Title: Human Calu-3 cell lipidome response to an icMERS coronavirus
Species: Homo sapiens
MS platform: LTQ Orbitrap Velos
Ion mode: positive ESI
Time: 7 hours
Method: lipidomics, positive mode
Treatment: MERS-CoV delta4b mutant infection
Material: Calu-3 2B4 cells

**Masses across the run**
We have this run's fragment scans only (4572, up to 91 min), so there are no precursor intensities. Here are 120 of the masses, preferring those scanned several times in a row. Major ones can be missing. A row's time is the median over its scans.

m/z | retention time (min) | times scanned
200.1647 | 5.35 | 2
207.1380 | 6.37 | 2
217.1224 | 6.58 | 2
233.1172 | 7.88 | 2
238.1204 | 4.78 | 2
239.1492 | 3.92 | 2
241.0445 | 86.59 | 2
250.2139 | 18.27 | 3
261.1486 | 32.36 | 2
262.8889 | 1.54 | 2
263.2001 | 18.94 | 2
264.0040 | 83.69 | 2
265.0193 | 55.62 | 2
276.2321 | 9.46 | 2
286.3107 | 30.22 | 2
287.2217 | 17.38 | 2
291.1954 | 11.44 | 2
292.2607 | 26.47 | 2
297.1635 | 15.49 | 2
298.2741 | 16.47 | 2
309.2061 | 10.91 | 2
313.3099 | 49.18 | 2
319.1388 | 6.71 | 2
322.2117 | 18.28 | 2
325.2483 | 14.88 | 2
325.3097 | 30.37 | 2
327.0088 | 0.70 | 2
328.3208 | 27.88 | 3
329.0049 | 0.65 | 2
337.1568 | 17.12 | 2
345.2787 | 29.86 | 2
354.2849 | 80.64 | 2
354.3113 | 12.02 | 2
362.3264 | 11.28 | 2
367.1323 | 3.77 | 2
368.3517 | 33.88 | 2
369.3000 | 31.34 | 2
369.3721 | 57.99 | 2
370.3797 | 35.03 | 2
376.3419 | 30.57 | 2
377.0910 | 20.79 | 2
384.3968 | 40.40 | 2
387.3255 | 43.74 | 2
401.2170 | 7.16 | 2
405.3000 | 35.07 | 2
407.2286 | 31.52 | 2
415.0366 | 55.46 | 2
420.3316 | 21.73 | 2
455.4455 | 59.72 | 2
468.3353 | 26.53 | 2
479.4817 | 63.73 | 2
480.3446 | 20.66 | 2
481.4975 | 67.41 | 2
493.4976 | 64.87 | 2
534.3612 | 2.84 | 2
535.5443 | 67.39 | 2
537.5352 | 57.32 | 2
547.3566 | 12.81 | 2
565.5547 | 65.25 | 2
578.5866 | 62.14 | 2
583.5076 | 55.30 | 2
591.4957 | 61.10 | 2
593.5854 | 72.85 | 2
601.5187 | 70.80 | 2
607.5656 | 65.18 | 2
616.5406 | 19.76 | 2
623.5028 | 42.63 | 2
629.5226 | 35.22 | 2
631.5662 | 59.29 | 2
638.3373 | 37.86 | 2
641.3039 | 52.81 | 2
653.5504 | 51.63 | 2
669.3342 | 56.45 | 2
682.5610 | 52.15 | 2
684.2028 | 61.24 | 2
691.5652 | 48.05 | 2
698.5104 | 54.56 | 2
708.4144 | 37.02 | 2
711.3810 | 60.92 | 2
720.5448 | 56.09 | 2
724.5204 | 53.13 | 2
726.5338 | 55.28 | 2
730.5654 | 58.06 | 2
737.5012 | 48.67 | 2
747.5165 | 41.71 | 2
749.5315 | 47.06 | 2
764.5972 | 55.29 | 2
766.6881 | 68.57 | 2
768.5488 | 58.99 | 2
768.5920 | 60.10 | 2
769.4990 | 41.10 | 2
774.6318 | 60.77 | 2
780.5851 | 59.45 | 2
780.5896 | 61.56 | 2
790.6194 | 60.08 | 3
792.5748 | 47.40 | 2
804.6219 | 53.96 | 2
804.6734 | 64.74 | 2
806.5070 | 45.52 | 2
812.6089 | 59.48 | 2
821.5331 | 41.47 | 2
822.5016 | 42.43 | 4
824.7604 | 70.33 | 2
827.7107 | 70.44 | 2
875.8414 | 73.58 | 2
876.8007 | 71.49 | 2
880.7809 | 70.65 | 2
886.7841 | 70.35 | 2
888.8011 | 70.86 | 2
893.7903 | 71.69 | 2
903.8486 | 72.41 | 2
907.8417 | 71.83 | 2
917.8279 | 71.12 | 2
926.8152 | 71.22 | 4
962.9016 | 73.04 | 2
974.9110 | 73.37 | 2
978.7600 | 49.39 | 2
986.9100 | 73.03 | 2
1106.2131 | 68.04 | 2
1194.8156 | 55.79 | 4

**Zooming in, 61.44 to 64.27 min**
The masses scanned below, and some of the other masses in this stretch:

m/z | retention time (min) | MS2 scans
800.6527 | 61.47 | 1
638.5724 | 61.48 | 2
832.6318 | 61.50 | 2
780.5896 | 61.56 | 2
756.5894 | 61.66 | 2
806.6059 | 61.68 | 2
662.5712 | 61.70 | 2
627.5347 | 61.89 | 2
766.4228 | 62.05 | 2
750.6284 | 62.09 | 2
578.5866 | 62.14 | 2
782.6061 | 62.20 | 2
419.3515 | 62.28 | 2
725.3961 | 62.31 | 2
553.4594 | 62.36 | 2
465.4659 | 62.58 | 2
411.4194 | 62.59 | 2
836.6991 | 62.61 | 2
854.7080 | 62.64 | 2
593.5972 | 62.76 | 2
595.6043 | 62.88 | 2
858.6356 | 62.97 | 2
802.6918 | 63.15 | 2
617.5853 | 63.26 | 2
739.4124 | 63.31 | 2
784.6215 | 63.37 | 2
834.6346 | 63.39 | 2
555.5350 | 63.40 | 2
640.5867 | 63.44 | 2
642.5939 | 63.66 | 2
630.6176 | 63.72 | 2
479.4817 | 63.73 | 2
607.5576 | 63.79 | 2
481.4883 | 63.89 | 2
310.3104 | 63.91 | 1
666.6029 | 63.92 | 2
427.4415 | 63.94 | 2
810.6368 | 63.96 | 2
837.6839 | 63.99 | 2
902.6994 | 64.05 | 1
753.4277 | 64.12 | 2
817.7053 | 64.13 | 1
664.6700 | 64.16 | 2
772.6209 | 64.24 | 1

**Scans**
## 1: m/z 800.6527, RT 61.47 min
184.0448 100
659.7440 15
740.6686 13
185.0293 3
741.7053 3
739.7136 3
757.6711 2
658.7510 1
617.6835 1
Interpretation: Tentative composition C46H91NO7P+.

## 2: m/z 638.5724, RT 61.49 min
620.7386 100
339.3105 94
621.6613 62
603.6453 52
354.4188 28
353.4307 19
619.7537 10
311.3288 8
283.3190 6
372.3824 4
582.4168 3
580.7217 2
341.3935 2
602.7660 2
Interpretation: Ion formula C39H76NO5+; adduct and structure open. This scan alone may not settle the call. Some main peaks are unassigned, so the spectrum may be mixed.

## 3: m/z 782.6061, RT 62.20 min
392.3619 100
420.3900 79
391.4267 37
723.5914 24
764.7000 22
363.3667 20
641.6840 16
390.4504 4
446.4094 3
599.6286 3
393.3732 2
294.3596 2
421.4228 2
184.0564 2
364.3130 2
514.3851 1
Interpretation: Ion formula C45H85NO7P+; adduct and structure open. This scan alone may not settle the call.

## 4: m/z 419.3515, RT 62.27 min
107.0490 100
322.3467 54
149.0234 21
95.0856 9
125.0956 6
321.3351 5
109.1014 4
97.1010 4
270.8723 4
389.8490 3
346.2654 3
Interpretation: Tentatively octadecyl 3-(4-hydroxyphenyl)propanoate, CCCCCCCCCCCCCCCCCCOC(=O)CCc1ccc(O)cc1 or a related isomer (C27H46O3, [M+H]+).
Annotated peaks:
- 95.0856 = C7H11+
- 97.1010 = C7H13+
- 107.0490 = C7H7O+
- 109.1014 = C8H13+
- 125.0956 = C8H13O+

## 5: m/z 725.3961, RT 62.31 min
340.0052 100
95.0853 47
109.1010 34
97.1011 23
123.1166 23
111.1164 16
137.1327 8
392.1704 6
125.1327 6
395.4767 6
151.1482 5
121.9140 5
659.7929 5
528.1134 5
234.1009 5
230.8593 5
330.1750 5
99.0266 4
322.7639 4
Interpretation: Small ions: 151.1482 C11H19+, 137.1327 C10H17+, 125.1327 C9H17+, 123.1166 C9H15+, 111.1164 C8H15+, 109.1010 C8H13+, 97.1011 C7H13+, 95.0853 C7H11+.

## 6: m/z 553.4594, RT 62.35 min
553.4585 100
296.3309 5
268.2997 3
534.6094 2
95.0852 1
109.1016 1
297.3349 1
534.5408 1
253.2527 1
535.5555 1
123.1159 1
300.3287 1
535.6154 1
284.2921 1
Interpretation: Ion formula C35H62NaO3+; adduct and structure open. Another ion of the same compound would help confirm this.

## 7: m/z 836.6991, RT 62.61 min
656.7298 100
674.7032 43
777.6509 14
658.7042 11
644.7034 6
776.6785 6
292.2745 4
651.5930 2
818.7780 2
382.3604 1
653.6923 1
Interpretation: Ion formula C50H94NO8+; adduct and structure open. This scan alone may not settle the call. Some main peaks are unassigned, so the spectrum may be mixed.

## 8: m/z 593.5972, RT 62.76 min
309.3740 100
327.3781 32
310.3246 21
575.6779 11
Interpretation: Tentative composition C38H77N2O2+. This scan alone may not settle the call. Some main peaks are unassigned, so the spectrum may be mixed.

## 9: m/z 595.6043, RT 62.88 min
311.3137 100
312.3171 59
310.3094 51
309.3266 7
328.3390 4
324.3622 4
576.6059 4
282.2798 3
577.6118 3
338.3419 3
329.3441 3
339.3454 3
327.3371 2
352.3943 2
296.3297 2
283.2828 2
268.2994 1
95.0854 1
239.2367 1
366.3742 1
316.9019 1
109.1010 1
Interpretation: Tentative composition C38H77N2O2+. What was isolated is the M+2 isotope of that ion.

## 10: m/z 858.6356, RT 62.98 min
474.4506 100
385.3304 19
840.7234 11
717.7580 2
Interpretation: Tentatively the lipid PE 46:6 (C51H90NO8P, [M+H-H2O]+).
Annotated peaks:
- 385.3304 = C23H45O4+
- 474.4506 = C28H60NO4+

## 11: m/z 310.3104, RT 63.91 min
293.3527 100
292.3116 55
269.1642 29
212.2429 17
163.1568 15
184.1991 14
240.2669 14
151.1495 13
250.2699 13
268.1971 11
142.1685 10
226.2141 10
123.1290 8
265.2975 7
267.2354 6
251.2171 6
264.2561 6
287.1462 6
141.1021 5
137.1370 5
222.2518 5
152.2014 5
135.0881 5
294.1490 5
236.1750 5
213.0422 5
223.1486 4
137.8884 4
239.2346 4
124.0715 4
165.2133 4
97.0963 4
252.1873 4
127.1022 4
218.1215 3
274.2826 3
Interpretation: Tentative composition C20H40NO+. Some main peaks are unassigned, so the spectrum may be mixed.

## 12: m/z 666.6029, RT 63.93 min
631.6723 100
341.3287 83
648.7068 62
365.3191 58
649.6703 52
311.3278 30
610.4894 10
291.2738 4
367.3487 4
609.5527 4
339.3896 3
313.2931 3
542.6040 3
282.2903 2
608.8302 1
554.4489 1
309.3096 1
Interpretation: Ion formula C41H80NO5+; adduct and structure open. This scan alone may not settle the call. Some main peaks are unassigned, so the spectrum may be mixed.

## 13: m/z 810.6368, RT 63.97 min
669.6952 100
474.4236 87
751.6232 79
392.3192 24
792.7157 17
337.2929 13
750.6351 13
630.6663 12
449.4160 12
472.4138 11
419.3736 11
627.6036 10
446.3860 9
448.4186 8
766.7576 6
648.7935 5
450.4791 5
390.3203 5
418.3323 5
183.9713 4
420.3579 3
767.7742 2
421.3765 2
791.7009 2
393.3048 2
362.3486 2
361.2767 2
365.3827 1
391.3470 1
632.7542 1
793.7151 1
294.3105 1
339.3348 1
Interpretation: Tentative composition C47H89NO7P+.
Annotated peaks:
- 418.3323 = C26H44NO3+
- 472.4138 = C31H54NO2+
- 751.6232 = C45H86NO5P+•

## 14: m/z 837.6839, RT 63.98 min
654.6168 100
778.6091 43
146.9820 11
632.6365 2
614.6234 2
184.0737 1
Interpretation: Probably SM 42:1;O2, C47H95N2O6P, as [M+Na]+.
Annotated peaks:
- 146.9820 = C2H5NaO4P+
- 778.6091 = C44H86NNaO6P+ loss of C3H9N

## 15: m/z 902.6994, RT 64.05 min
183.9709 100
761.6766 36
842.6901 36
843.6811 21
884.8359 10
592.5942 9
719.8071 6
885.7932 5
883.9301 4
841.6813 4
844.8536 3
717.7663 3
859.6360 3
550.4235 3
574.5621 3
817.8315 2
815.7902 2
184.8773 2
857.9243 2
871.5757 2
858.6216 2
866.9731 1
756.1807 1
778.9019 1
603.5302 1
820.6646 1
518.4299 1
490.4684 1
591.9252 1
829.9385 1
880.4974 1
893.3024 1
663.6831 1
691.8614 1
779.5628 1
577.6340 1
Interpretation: Tentative composition C52H98NNaO7P+. Another ion of the same compound would help confirm this.

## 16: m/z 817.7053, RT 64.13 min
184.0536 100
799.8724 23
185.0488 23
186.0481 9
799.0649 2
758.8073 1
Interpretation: Tentative composition C47H96N2O6P+. What was isolated is the M+2 isotope of that ion.

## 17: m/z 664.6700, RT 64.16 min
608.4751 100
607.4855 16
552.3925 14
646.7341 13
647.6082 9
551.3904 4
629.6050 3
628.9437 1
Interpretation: Likely inorganic or metal-containing ion. This scan alone may not settle the call.

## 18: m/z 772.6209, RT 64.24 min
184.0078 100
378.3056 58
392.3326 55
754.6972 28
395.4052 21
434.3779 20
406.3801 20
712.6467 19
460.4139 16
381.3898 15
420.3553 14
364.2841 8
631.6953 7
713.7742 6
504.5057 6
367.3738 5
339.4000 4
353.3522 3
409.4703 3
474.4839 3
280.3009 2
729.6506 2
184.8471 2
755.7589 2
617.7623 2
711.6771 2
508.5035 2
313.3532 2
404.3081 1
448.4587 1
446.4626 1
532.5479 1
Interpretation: Tentatively the lipid PC 36:0 (C44H88NO8P, [M+H-H2O]+).
Annotated peaks:
- 364.2841 = C22H38NO3+
- 392.3326 = C28H42N+
- 434.3779 = C24H53NO3P+
- 460.4139 = C30H54NO2+

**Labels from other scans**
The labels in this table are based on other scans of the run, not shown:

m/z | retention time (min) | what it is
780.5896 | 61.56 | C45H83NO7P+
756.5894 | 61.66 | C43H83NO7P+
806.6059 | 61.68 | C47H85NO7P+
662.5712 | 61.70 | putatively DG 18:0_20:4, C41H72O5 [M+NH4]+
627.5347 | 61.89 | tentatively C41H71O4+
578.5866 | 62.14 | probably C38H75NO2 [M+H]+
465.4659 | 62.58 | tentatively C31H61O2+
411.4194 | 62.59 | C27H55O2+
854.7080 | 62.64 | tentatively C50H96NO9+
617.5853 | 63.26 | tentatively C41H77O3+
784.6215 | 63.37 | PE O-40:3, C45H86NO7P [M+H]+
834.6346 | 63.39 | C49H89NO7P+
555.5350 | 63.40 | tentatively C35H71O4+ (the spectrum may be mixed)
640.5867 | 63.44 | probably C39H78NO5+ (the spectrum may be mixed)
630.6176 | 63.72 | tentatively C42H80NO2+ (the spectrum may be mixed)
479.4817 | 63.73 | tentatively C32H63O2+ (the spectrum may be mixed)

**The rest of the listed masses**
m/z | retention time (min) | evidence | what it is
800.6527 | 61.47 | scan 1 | tentatively C46H91NO7P+
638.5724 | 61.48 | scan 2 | probably C39H76NO5+ (the spectrum may be mixed)
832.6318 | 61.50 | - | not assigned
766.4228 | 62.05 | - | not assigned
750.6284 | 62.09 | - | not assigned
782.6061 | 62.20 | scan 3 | probably C45H85NO7P+
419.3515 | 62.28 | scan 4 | tentatively octadecyl 3-(4-hydroxyphenyl)propanoate or an isomer, C27H46O3 [M+H]+, usually a lab contaminant
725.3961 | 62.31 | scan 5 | not assigned
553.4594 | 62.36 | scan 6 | probably C35H62NaO3+
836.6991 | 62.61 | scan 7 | probably C50H94NO8+ (the spectrum may be mixed)
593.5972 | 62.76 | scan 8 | tentatively C38H77N2O2+ (the spectrum may be mixed)
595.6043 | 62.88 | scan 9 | perhaps an isotope peak of C38H77N2O2+
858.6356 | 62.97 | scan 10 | tentatively PE 46:6, C51H90NO8P [M+H-H2O]+
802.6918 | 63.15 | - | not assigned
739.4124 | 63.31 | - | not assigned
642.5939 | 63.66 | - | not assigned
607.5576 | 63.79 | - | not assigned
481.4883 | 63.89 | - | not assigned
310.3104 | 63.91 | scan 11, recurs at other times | tentatively C20H40NO+ (the spectrum may be mixed) (perhaps background, or a peak's tail)
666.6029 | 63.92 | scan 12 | probably C41H80NO5+ (the spectrum may be mixed)
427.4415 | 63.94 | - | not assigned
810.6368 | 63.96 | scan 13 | tentatively C47H89NO7P+
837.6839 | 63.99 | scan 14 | likely SM 42:1;O2, C47H95N2O6P [M+Na]+
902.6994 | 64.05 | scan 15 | tentatively C52H98NNaO7P+
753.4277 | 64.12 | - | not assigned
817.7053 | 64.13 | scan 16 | perhaps an isotope peak of C47H96N2O6P+
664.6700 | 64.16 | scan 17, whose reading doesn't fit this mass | not assigned
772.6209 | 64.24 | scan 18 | tentatively PC 36:0, C44H88NO8P [M+H-H2O]+